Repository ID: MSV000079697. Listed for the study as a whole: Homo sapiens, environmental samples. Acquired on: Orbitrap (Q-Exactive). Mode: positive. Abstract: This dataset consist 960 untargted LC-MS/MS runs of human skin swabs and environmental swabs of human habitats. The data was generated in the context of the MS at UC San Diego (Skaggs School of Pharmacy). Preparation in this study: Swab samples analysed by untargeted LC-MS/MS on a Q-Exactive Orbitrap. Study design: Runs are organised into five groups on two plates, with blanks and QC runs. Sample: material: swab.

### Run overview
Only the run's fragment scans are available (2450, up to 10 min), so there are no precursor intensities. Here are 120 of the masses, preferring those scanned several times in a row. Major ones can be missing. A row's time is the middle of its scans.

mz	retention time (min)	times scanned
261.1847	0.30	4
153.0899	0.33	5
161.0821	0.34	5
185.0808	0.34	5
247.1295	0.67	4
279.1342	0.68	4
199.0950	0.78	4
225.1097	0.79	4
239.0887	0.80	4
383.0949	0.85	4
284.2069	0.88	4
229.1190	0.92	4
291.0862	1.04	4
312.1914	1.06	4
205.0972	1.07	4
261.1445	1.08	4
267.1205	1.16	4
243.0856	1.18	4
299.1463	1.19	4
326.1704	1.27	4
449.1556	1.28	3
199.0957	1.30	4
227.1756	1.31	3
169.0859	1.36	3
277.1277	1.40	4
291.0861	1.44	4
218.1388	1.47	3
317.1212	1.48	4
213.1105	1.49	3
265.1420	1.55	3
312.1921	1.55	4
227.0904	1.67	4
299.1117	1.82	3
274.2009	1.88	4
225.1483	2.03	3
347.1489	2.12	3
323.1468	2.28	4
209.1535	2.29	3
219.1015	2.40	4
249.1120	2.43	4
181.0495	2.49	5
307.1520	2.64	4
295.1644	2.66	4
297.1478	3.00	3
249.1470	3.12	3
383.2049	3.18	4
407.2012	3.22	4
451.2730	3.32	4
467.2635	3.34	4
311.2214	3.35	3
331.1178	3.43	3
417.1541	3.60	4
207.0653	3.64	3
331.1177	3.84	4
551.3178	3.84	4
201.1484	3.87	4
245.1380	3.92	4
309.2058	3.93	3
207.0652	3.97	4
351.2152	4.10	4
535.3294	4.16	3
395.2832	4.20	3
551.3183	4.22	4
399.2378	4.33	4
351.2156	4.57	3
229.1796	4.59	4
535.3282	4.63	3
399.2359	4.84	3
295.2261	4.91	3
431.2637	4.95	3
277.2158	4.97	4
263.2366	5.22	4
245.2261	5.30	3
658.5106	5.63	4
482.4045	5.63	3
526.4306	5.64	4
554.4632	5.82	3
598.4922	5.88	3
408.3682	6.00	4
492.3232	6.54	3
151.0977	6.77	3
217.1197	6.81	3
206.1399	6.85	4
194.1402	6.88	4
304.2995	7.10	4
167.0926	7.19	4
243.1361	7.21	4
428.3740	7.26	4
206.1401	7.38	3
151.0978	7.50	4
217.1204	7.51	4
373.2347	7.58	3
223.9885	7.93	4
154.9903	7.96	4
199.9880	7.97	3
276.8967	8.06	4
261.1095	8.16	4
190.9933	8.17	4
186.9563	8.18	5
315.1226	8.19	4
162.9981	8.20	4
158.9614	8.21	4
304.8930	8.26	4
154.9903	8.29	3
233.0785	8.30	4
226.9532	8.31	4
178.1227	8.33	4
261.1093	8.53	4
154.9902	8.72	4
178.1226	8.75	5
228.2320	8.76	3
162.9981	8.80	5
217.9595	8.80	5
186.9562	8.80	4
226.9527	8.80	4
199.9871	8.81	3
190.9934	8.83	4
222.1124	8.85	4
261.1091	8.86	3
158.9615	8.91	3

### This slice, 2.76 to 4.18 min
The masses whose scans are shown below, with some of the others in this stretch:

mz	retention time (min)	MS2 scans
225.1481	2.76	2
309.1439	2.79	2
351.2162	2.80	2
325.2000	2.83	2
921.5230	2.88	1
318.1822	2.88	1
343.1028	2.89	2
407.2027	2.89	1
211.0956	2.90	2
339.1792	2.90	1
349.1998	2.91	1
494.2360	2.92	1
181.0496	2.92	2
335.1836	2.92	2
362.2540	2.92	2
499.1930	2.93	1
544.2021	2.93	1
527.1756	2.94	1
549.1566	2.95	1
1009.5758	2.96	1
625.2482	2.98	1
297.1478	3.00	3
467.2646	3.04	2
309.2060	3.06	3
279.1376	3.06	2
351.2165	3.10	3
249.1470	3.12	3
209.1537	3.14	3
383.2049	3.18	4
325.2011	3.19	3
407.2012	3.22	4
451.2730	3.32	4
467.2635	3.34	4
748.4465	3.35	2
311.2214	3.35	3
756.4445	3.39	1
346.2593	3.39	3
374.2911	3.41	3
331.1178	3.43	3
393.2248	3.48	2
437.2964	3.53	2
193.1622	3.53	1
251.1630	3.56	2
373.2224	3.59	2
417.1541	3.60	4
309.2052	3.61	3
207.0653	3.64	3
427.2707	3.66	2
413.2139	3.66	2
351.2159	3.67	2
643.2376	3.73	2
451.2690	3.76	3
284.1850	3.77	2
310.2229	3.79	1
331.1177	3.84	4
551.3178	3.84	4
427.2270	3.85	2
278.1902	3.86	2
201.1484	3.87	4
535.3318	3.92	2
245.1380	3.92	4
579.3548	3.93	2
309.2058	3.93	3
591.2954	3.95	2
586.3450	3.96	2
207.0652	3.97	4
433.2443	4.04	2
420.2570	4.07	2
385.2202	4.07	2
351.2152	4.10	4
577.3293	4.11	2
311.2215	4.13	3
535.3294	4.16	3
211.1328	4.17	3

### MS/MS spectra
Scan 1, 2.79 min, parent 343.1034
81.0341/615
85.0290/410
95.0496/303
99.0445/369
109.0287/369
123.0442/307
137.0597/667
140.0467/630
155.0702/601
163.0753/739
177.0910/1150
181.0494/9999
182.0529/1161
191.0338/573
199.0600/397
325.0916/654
Tentative composition C15H19O9+. A better scan would help confirm this. Confidence 0.74.
Peak assignments: m/z 81.0341 C5H5O+ | m/z 85.0290 C4H5O2+ | m/z 137.0597 C8H9O2+ | m/z 155.0702 C8H11O3+ (loss of C7H8O6) | m/z 163.0753 C10H11O2+ (loss of C5H8O7) | m/z 177.0910 C11H13O2+ (loss of C4H6O7) | m/z 181.0494 C9H9O4+ (loss of C6H10O5) | m/z 191.0338 C10H7O4+ (loss of C5H12O5) | m/z 325.0916 C15H17O8+ (loss of H2O)
Candidates, with the chance of each: COc1cc(C(=O)OCC2OC(O)C(O)C(O)C2O)cc(OC)c1O as [M+H-H2O]+ (27%) | COc1cc2cc(OC)c1OC1OC(COC2=O)C(O)C(O)C1O as [M+H]+ (4%) | Benzoic acid + 1O, 2MeO, O-Hex, COc1cc(C(=O)OC2OC(CO)C(O)C(O)C2O)cc(OC)c1O as [M+H-H2O]+ (3%) | other (66%)

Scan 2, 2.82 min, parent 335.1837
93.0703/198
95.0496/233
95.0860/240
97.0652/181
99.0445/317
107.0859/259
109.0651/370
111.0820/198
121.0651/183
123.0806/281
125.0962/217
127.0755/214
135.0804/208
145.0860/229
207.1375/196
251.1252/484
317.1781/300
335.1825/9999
Ion C17H28NaO5+, likely [M+Na]+ of C17H28O5; structure open. A better scan would help confirm this. Confidence 0.73.
Peak assignments: m/z 93.0703 C7H9+ | m/z 95.0496 C6H7O+ | m/z 95.0860 C7H11+ | m/z 97.0652 C6H9O+ | m/z 99.0445 C5H7O2+ | m/z 107.0859 C8H11+ | m/z 109.0651 C7H9O+ | m/z 121.0651 C8H9O+ | m/z 127.0755 C7H11O2+ | m/z 135.0804 C9H11O+ | m/z 145.0860 C7H13O3+ (loss of C10H15NaO2) | m/z 207.1375 C13H19O2+ (loss of C4H9NaO3) | m/z 251.1252 C12H20NaO4+ (loss of C5H8O) | m/z 335.1825 C17H28NaO5+ (precursor)

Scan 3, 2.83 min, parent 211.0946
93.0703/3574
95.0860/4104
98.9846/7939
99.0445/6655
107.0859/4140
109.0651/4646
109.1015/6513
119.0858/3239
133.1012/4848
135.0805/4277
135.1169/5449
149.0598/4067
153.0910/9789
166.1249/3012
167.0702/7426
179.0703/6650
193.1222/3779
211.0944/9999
Ion C9H16NaO4+, likely [M+Na]+ of C9H16O4; structure open. A better scan would help confirm this. Confidence 0.77.
Peak assignments: m/z 93.0703 C7H9+ | m/z 95.0860 C7H11+ (loss of C2H5NaO4) | m/z 99.0445 C5H7O2+ (loss of C4H9NaO2) | m/z 107.0859 C8H11+ | m/z 109.0651 C7H9O+ | m/z 109.1015 C8H13+ (loss of CH3NaO4) | m/z 119.0858 C9H11+ | m/z 135.0805 C9H11O+ | m/z 153.0910 C9H13O2+ | m/z 211.0944 C9H16NaO4+ (precursor)
Candidates for C9H16O4 [M+Na]+, with the chance of each: Azelaic acid, O=C(O)CCCCCCCC(=O)O (9%) | 4,6-dihydroxy-3,5,7-trimethyloxepan-2-one, CC1OC(=O)C(C)C(O)C(C)C1O (3%) | other (88%)

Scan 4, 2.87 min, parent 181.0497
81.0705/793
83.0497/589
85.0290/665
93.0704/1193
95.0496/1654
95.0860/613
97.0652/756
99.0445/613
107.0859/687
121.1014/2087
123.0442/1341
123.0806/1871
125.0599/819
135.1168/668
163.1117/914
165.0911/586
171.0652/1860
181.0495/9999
Composition C9H9O4+; not identified further.

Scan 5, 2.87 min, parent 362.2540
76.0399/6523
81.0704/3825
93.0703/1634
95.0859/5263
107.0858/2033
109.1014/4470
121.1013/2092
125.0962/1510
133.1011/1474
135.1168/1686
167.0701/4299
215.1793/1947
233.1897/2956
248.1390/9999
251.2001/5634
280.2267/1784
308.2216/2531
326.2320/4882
Ion C18H36NO6+, likely [M+H]+ of C18H35NO6; structure open. Confidence 0.91. Likely class: Carboxylic acids and derivatives. A better scan would help confirm this.
Peak assignments: m/z 76.0399 C2H6NO2+ | m/z 81.0704 C6H9+ | m/z 93.0703 C7H9+ | m/z 95.0859 C7H11+ | m/z 107.0858 C8H11+ | m/z 109.1014 C8H13+ | m/z 121.1013 C9H13+ | m/z 133.1011 C10H13+ | m/z 135.1168 C10H15+ | m/z 167.0701 C9H11O3+ | m/z 215.1793 C16H23+ | m/z 233.1897 C16H25O+ | m/z 251.2001 C16H27O2+ | m/z 280.2267 C17H30NO2+ | m/z 308.2216 C18H30NO3+ (loss of 3 H2O) | m/z 326.2320 C18H32NO4+ (loss of 2 H2O)
Candidates for C18H35NO6 [M+H]+, with the chance of each: O=C(O)CNC(=O)CCCCCCCC(O)C(O)CCCCCCO (in silico) (16%) | other (84%)

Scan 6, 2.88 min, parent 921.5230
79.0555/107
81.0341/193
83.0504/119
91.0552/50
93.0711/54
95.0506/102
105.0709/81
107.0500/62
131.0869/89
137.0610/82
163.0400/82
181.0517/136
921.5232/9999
Tentative composition C40H82NaO21+. Another ion of the same compound would help confirm this.

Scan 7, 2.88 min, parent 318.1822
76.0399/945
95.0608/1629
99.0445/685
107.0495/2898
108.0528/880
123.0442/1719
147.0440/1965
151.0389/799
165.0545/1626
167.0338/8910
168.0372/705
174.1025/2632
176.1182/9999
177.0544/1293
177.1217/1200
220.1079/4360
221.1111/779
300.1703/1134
Small ions: 174.1025 C10H12N3+, 123.0442 C7H7O2+, 107.0495 C7H7O+, 99.0445 C5H7O2+, 95.0608 C5H7N2+, 76.0399 C2H6NO2+. No confident formula. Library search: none.

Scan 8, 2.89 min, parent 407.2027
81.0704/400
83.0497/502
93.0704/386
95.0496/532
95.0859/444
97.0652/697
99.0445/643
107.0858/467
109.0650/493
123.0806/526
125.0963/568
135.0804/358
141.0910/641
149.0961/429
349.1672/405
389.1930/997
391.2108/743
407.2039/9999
Ion C20H32NaO7+, likely [M+Na]+ of C20H32O7; structure open. A better scan would help confirm this. Confidence 0.72.
Peak assignments: m/z 81.0704 C6H9+ | m/z 83.0497 C5H7O+ | m/z 93.0704 C7H9+ | m/z 95.0496 C6H7O+ | m/z 95.0859 C7H11+ | m/z 97.0652 C6H9O+ | m/z 99.0445 C5H7O2+ | m/z 107.0858 C8H11+ | m/z 109.0650 C7H9O+ | m/z 135.0804 C9H11O+ | m/z 141.0910 C8H13O2+ | m/z 149.0961 C10H13O+ | m/z 389.1930 C20H30NaO6+ (loss of H2O) | m/z 407.2039 C20H32NaO7+ (precursor)

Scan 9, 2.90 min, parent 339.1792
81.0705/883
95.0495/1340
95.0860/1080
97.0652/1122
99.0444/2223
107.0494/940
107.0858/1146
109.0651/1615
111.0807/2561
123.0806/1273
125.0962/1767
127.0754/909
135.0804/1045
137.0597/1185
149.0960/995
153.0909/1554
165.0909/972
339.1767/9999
Ranked ion formulas (unconfirmed): C18H27O6+, score 0.71. Under C18H27O6+: peaks explained: 165.0909 C10H13O2+, 153.0909 C9H13O2+, 149.0960 C10H13O+, 137.0597 C8H9O2+, 135.0804 C9H11O+, 127.0754 C7H11O2+, 111.0807 C7H11O+, 109.0651 C7H9O+, 107.0858 C8H11+, 107.0494 C7H7O+, 99.0444 C5H7O2+, 97.0652 C6H9O+, 95.0860 C7H11+, 95.0495 C6H7O+, 81.0705 C6H9+. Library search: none. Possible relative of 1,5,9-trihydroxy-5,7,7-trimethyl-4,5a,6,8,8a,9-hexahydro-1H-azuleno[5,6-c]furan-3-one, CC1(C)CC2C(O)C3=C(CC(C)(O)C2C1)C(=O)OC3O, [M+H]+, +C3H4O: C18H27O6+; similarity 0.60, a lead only.

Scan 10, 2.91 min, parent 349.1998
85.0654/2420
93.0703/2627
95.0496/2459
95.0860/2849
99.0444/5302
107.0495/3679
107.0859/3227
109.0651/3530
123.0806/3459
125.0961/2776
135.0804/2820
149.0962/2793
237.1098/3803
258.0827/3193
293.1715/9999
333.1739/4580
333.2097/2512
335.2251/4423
Elutes with scan 8, and together they fit one molecule, C20H32O7, as [M+Na]+ there and [M+H-2H2O]+ here. That would make the ion C20H29O5+.
Peak assignments: m/z 85.0654 C5H9O+ | m/z 93.0703 C7H9+ | m/z 95.0496 C6H7O+ | m/z 95.0860 C7H11+ | m/z 99.0444 C5H7O2+ | m/z 107.0495 C7H7O+ | m/z 107.0859 C8H11+ | m/z 109.0651 C7H9O+ | m/z 135.0804 C9H11O+ | m/z 149.0962 C10H13O+

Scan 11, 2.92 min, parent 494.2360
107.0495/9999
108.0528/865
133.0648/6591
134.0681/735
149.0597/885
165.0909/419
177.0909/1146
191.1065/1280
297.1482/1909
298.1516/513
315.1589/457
[M+NH4]+ of 1,7-bis(4-hydroxyphenyl)-5-[(2R,3R,4S,5S,6R)-3,4,5-trihydroxy-6-(hydroxymethyl)oxan-2-yl]oxyheptan-3-one (C25H32O9); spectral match. O=C(CCc1ccc(O)cc1)CC(CCc1ccc(O)cc1)OC1OC(CO)C(O)C(O)C1O Regioisomers cannot be ruled out by MS2.
Peak assignments: m/z 107.0495 C7H7O+ | m/z 133.0648 C9H9O+ | m/z 149.0597 C9H9O2+ | m/z 165.0909 C10H13O2+ | m/z 177.0909 C11H13O2+ | m/z 191.1065 C12H15O2+ | m/z 297.1482 C19H21O3+ (loss of C6H15NO6) | m/z 315.1589 C19H23O4+ (loss of C6H13NO5)

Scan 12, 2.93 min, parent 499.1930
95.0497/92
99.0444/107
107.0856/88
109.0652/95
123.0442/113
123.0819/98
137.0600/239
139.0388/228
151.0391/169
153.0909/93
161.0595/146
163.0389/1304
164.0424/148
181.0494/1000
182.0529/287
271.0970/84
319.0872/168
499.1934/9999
Appears at about the same time as scan 11, and together they fit one molecule, C25H32O9, as [M+NH4]+ there and [M+Na]+ here. So this ion is probably C25H32NaO9+.
Peak assignments: m/z 95.0497 C6H7O+ | m/z 99.0444 C5H7O2+ | m/z 107.0856 C8H11+ | m/z 109.0652 C7H9O+ | m/z 123.0442 C7H7O2+ | m/z 137.0600 C8H9O2+ | m/z 139.0388 C7H7O3+ | m/z 151.0391 C8H7O3+ | m/z 153.0909 C9H13O2+ | m/z 161.0595 C10H9O2+ | m/z 163.0389 C9H7O3+ | m/z 181.0494 C9H9O4+ | m/z 271.0970 C16H15O4+ | m/z 499.1934 C25H32NaO9+ (precursor)

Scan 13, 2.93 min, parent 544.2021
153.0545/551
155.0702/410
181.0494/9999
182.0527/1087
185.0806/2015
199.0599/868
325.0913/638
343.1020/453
[M+NH4]+ of C24H30O13; a weak lead is COc1cc(C(=O)OCC2OC(Oc3cc(OC)c(OC)c(OC)c3)C(O)C(O)C2O)cc(OC)c1O or something close to it. Confidence 0.53. Likely class: Tannins.
Peak assignments: m/z 153.0545 C8H9O3+ | m/z 155.0702 C8H11O3+ | m/z 181.0494 C9H9O4+ | m/z 185.0806 C9H13O4+ | m/z 199.0599 C9H11O5+ | m/z 325.0913 C15H17O8+ | m/z 343.1020 C15H19O9+
Candidates for C24H30O13 [M+NH4]+, with the chance of each: COc1cc(C(=O)OCC2OC(Oc3cc(OC)c(OC)c(OC)c3)C(O)C(O)C2O)cc(OC)c1O (38%) | other (62%)

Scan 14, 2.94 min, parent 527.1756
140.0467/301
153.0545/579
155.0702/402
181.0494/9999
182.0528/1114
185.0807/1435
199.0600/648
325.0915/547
Comes out with scan 13, and together they fit one molecule, C24H30O13, as [M+NH4]+ there and [M+H]+ here. [M+H]+ of C24H30O13; a weak lead is COc1cc(C(=O)OCC2OC(Oc3cc(OC)c(OC)c(OC)c3)C(O)C(O)C2O)cc(OC)c1O or something close to it. Confidence 0.53. Likely class: Tannins.
Peak assignments: m/z 153.0545 C8H9O3+ | m/z 155.0702 C8H11O3+ | m/z 181.0494 C9H9O4+ | m/z 185.0807 C9H13O4+ | m/z 199.0600 C9H11O5+ | m/z 325.0915 C15H17O8+
Candidates for C24H30O13 [M+H]+, with the chance of each: COc1cc(C(=O)OCC2OC(Oc3cc(OC)c(OC)c(OC)c3)C(O)C(O)C2O)cc(OC)c1O (12%) | COc1cc(OC)c(OC2OC(COC(=O)c3cc(OC)c(O)c(OC)c3)C(O)C(O)C2O)c(OC)c1 (in silico) (4%) | other (84%)

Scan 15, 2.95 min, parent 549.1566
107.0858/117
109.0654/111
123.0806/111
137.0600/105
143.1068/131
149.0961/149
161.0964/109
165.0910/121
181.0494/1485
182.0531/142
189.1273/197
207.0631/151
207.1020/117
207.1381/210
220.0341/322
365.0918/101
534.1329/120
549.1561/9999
Appears at about the same time as scan 13, and the two masses fit one molecule, C24H30O13, as [M+NH4]+ there and [M+Na]+ here. [M+Na]+ of C24H30O13; a weak lead is COc1cc(C(=O)OCC2OC(Oc3cc(OC)c(OC)c(OC)c3)C(O)C(O)C2O)cc(OC)c1O or something close to it. Confidence 0.52. Likely class: Tannins.
Peak assignments: m/z 107.0858 C8H11+ | m/z 109.0654 C7H9O+ | m/z 137.0600 C8H9O2+ | m/z 143.1068 C8H15O2+ | m/z 149.0961 C10H13O+ | m/z 161.0964 C11H13O+ | m/z 165.0910 C10H13O2+ | m/z 181.0494 C9H9O4+ | m/z 189.1273 C13H17O+ | m/z 207.0631 C9H12NaO4+ | m/z 207.1020 C12H15O3+ | m/z 207.1381 C13H19O2+ | m/z 220.0341 C9H9NaO5+• | m/z 549.1561 C24H30NaO13+ (precursor)
Candidates for C24H30O13 [M+Na]+, with the chance of each: COc1cc(C(=O)OCC2OC(Oc3cc(OC)c(OC)c(OC)c3)C(O)C(O)C2O)cc(OC)c1O (19%) | COc1cc(OC)c(OC2OC(COC(=O)c3cc(OC)c(O)c(OC)c3)C(O)C(O)C2O)c(OC)c1 (in silico) (3%) | other (78%)

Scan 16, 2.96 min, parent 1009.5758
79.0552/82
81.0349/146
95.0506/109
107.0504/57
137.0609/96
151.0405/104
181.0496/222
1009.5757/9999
Tentative composition C44H90NaO23+. Another ion of the same compound would help confirm this.

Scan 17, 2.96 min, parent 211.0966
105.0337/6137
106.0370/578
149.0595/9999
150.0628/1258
[M+H]+ of C11H14O4, probably 2-(2-Hydroxyethoxy)ethyl benzoate, O=C(OCCOCCO)c1ccccc1. Confidence 0.76. Likely class: Benzene and substituted derivatives.
Peak assignments: m/z 105.0337 C7H5O+ benzoyl | m/z 149.0595 C9H9O2+ (*CCOC(=O)c1ccccc1)
Candidates for C11H14O4 [M+H]+, with the chance of each: 2-(2-Hydroxyethoxy)ethyl benzoate, O=C(OCCOCCO)c1ccccc1 (76%) | other (24%)

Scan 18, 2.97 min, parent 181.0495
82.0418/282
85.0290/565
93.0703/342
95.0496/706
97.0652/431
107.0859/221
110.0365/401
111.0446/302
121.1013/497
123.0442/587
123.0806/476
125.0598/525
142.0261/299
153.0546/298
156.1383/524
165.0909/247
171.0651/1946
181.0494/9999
Composition C9H9O4+; not identified further. May be an in-source fragment. Confidence 1.00.
Peak assignments: m/z 85.0290 C4H5O2+ (loss of C5H4O2) | m/z 93.0703 C7H9+ (loss of C2O4) | m/z 95.0496 C6H7O+ (loss of C3H2O3) | m/z 97.0652 C6H9O+ (loss of C3O3) | m/z 110.0365 C6H6O2+• | m/z 111.0446 C6H7O2+ (loss of C3H2O2) | m/z 123.0442 C7H7O2+ (loss of C2H2O2) | m/z 125.0598 C7H9O2+ (loss of C2O2) | m/z 142.0261 C6H6O4+• | m/z 153.0546 C8H9O3+ (loss of CO) | m/z 181.0494 C9H9O4+ (precursor)

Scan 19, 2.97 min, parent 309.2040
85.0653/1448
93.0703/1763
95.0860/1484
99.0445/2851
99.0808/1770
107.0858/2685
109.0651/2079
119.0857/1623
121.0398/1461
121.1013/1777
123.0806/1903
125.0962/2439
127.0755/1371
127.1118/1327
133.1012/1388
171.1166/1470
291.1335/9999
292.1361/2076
Composition C18H29O4+; not identified further. A better scan would help confirm this. Confidence 0.94.
Peak assignments: m/z 85.0653 C5H9O+ | m/z 93.0703 C7H9+ | m/z 95.0860 C7H11+ | m/z 99.0445 C5H7O2+ | m/z 99.0808 C6H11O+ | m/z 107.0858 C8H11+ | m/z 109.0651 C7H9O+ | m/z 119.0857 C9H11+ (loss of C9H18O4) | m/z 121.1013 C9H13+ (loss of C9H16O4) | m/z 127.0755 C7H11O2+ (loss of C11H18O2) | m/z 127.1118 C8H15O+ (loss of C10H14O3) | m/z 133.1012 C10H13+ (loss of C8H16O4)

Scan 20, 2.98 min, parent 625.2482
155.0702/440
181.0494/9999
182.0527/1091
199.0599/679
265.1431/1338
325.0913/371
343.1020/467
[M+H]+ of C30H40O14; a weak lead is COc1cc(C(=O)OCC2OC(OC3CC4(C)COC(C)(C3)C4(O)C=CC(C)=CC(=O)O)C(O)C(O)C2O)cc(OC)c1O or something close to it. Confidence 0.64. Likely class: Tannins.
Peak assignments: m/z 155.0702 C8H11O3+ | m/z 181.0494 C9H9O4+ | m/z 199.0599 C9H11O5+ | m/z 265.1431 C15H21O4+ | m/z 343.1020 C15H19O9+

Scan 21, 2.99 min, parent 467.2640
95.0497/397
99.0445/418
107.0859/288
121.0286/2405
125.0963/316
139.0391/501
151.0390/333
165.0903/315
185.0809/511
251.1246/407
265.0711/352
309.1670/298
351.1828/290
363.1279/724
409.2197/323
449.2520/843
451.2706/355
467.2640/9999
Ion C23H40NaO8+, likely [M+Na]+ of C23H40O8; structure open. A better scan would help confirm this. Confidence 0.78.
Peak assignments: m/z 95.0497 C6H7O+ | m/z 99.0445 C5H7O2+ | m/z 107.0859 C8H11+ | m/z 121.0286 C7H5O2+ | m/z 139.0391 C7H7O3+ | m/z 151.0390 C8H7O3+ | m/z 165.0903 C10H13O2+ | m/z 185.0809 C9H13O4+ | m/z 251.1246 C12H20NaO4+ | m/z 309.1670 C15H26NaO5+ (loss of C8H14O3) | m/z 409.2197 C20H34NaO7+ (loss of C3H6O) | m/z 449.2520 C23H38NaO7+ (loss of H2O) | m/z 467.2640 C23H40NaO8+ (precursor)

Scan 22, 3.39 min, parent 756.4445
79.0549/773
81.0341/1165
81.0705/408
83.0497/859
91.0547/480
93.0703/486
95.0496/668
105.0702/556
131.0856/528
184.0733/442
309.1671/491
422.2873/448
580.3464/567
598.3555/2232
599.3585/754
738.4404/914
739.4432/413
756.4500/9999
Small ions: 131.0856 C10H11+, 105.0702 C8H9+, 95.0496 C6H7O+, 93.0703 C7H9+, 91.0547 C7H7+, 83.0497 C5H7O+, 81.0705 C6H9+, 81.0341 C5H5O+, 79.0549 C6H7+. Commonly read as 91.0547 (benzyl or tropylium), though other structures fit. No confident formula. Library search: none.

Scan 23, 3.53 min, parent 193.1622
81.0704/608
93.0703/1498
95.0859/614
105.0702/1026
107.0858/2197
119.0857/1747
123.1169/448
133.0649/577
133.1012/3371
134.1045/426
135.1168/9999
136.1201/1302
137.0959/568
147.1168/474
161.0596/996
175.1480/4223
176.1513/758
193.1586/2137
No confident formula. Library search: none.

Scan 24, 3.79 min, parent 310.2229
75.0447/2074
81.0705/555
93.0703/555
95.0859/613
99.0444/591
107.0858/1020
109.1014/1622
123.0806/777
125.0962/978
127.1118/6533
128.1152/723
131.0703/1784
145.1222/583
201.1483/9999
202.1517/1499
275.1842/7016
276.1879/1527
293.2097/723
[M+NH4]+ of C14H28O6; a weak lead is [3-(2,3-dihydroxypropoxy)-2-hydroxypropyl] octanoate, CCCCCCCC(=O)OCC(O)COCC(O)CO or something close to it. Confidence 0.52. Likely class: Glycerolipids.
Peak assignments: m/z 75.0447 C3H7O2+ | m/z 81.0705 C6H9+ | m/z 93.0703 C7H9+ | m/z 95.0859 C7H11+ | m/z 99.0444 C5H7O2+ | m/z 107.0858 C8H11+ | m/z 109.1014 C8H13+ | m/z 127.1118 C8H15O+ | m/z 131.0703 C6H11O3+ | m/z 145.1222 C8H17O2+ (loss of C6H15NO4) | m/z 201.1483 C11H21O3+ | m/z 275.1842 C14H27O5+ (loss of H2O + NH3)
Candidates for C14H28O6 [M+NH4]+, with the chance of each: [3-(2,3-dihydroxypropoxy)-2-hydroxypropyl] octanoate, CCCCCCCC(=O)OCC(O)COCC(O)CO (42%) | [1-(2,3-dihydroxypropoxy)-3-hydroxypropan-2-yl] octanoate, CCCCCCCC(=O)OC(CO)COCC(O)CO (4%) | [2-(2,3-dihydroxypropoxy)-3-hydroxypropyl] octanoate, CCCCCCCC(=O)OCC(CO)OCC(O)CO (3%) | other (51%)

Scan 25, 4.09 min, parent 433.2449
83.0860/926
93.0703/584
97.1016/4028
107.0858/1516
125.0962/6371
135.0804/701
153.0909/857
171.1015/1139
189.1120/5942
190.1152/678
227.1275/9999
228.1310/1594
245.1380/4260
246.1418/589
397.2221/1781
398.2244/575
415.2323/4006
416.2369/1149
Likely magnesium adduct ion: MgC18H39N3O5S+. Confidence 0.54.

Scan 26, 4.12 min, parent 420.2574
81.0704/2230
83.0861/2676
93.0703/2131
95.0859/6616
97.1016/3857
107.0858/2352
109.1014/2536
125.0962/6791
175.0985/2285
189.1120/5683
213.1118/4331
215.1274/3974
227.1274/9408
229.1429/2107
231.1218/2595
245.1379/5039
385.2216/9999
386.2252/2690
Tentative composition C20H38NO8+. Confidence 0.75.
Peak assignments: m/z 81.0704 C6H9+ | m/z 83.0861 C6H11+ | m/z 93.0703 C7H9+ | m/z 95.0859 C7H11+ | m/z 97.1016 C7H13+ | m/z 107.0858 C8H11+ | m/z 109.1014 C8H13+ | m/z 175.0985 C11H13NO+• | m/z 189.1120 C9H17O4+ | m/z 213.1118 C11H17O4+ | m/z 215.1274 C11H19O4+ | m/z 227.1274 C12H19O4+ (loss of C8H19NO4) | m/z 229.1429 C12H21O4+ (loss of C8H17NO4) | m/z 231.1218 C11H19O5+ (loss of C9H19NO3) | m/z 245.1379 C12H21O5+ (loss of C8H17NO3) | m/z 385.2216 C20H33O7+ (loss of H2O + NH3)

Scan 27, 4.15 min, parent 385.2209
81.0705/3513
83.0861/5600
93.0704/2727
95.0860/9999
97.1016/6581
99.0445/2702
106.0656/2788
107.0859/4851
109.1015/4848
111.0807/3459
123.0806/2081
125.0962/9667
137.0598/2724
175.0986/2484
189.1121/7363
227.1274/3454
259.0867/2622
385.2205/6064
Tentative composition C20H33O7+. Another ion of the same compound would help confirm this. Confidence 0.67.
Peak assignments: m/z 81.0705 C6H9+ | m/z 83.0861 C6H11+ | m/z 93.0704 C7H9+ | m/z 95.0860 C7H11+ | m/z 97.1016 C7H13+ | m/z 99.0445 C5H7O2+ | m/z 107.0859 C8H11+ | m/z 109.1015 C8H13+ | m/z 111.0807 C7H11O+ | m/z 137.0598 C8H9O2+ | m/z 189.1121 C9H17O4+ (loss of C11H16O3) | m/z 227.1274 C12H19O4+ (loss of C8H14O3) | m/z 385.2205 C20H33O7+ (precursor)

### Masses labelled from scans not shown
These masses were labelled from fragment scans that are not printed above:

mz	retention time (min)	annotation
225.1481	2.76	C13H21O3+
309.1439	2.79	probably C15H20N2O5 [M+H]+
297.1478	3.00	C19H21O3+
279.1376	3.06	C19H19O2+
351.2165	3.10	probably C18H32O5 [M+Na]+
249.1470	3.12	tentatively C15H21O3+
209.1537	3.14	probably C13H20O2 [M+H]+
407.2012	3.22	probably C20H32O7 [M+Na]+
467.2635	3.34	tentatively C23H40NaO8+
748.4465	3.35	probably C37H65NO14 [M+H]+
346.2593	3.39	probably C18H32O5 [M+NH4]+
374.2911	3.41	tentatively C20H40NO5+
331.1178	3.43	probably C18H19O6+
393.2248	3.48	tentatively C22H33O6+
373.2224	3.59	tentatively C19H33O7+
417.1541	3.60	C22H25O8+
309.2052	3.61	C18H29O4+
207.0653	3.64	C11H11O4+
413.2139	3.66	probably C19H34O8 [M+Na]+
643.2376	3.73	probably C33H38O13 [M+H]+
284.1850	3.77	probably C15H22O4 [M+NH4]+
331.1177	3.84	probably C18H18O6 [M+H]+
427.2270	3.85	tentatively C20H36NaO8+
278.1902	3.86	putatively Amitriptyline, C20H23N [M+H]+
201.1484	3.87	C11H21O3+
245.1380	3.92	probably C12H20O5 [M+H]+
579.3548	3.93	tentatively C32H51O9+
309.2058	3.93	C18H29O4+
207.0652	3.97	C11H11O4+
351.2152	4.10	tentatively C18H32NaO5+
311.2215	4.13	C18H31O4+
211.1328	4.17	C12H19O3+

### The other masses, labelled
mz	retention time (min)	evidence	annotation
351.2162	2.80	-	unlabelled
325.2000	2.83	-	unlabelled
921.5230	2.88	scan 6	tentatively C40H82NaO21+
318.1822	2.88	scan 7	unlabelled
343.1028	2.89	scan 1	tentatively C15H19O9+
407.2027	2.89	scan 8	probably C20H32O7 [M+Na]+
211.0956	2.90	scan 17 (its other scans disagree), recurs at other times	likely 2-(2-Hydroxyethoxy)ethyl benzoate, C11H14O4 [M+H]+, usually a lab contaminant (perhaps background, or a peak's tail)
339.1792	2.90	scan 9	unlabelled
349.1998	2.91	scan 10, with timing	probably [M+H-2H2O]+ of the molecule that gives 407.2027 (C20H32O7)
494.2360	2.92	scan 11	putatively 1,7-bis(4-hydroxyphenyl)-5-[(2R,3R,4S,5S,6R)-3,4,5-trihydroxy-6-(hydroxymethyl)oxan-2-yl]oxyheptan-3-one or an isomer, C25H32O9 [M+NH4]+
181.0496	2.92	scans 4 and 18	probably C9H9O4+
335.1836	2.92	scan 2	probably C17H28O5 [M+Na]+
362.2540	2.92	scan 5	probably C18H35NO6 [M+H]+
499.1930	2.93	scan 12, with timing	probably [M+Na]+ of the molecule that gives 494.2360 (C25H32O9)
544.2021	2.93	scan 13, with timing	probably [M+NH4]+ of the molecule that gives 527.1756 (C24H30O13)
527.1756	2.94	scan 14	tentatively COc1cc(C(=O)OCC2OC(Oc3cc(OC)c(OC)c(OC)c3)C(O)C(O)C2O)cc(OC)c1O or an isomer, C24H30O13 [M+H]+
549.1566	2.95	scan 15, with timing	probably [M+Na]+ of the molecule that gives 527.1756 (C24H30O13)
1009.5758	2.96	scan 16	tentatively C44H90NaO23+
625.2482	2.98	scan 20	tentatively COc1cc(C(=O)OCC2OC(OC3CC4(C)COC(C)(C3)C4(O)C=CC(C)=CC(=O)O)C(O)C(O)C2O)cc(OC)c1O or an isomer, C30H40O14 [M+H]+
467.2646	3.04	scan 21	probably C23H40O8 [M+Na]+
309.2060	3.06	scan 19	probably C18H29O4+
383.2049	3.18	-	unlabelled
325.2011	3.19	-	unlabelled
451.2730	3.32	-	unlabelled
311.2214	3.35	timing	probably [M+H-H2O]+ of the molecule that gives 346.2593 (C18H32O5)
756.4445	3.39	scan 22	unlabelled
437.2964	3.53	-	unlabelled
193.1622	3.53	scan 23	unlabelled
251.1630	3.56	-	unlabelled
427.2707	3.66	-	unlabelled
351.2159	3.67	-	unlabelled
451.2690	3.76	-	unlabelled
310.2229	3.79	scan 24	tentatively [3-(2,3-dihydroxypropoxy)-2-hydroxypropyl] octanoate or an isomer, C14H28O6 [M+NH4]+
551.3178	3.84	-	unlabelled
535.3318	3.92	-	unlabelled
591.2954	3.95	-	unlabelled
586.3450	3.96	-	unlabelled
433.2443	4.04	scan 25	probably a magnesium adduct ion
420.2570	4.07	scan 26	tentatively C20H38NO8+
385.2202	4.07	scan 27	tentatively C20H33O7+
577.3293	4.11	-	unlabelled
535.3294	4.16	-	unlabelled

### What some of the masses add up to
- At 2.89 min, 2 masses probably come from one molecule, C20H32O7: 407.2027 [M+Na]+ and 349.1998 [M+H-2H2O]+.
- At 2.92 min, 2 masses probably come from one molecule, putatively 1,7-bis(4-hydroxyphenyl)-5-[(2R,3R,4S,5S,6R)-3,4,5-trihydroxy-6-(hydroxymethyl)oxan-2-yl]oxyheptan-3-one or an isomer (C25H32O9): 494.2360 [M+NH4]+ and 499.1930 [M+Na]+.
- At 2.94 min, 3 masses probably come from one molecule, tentatively COc1cc(C(=O)OCC2OC(Oc3cc(OC)c(OC)c(OC)c3)C(O)C(O)C2O)cc(OC)c1O or an isomer (C24H30O13): 527.1756 [M+H]+, 549.1566 [M+Na]+ and 544.2021 [M+NH4]+.
- At 3.39 min, 2 masses probably come from one molecule, C18H32O5: 346.2593 [M+NH4]+ and 311.2214 [M+H-H2O]+.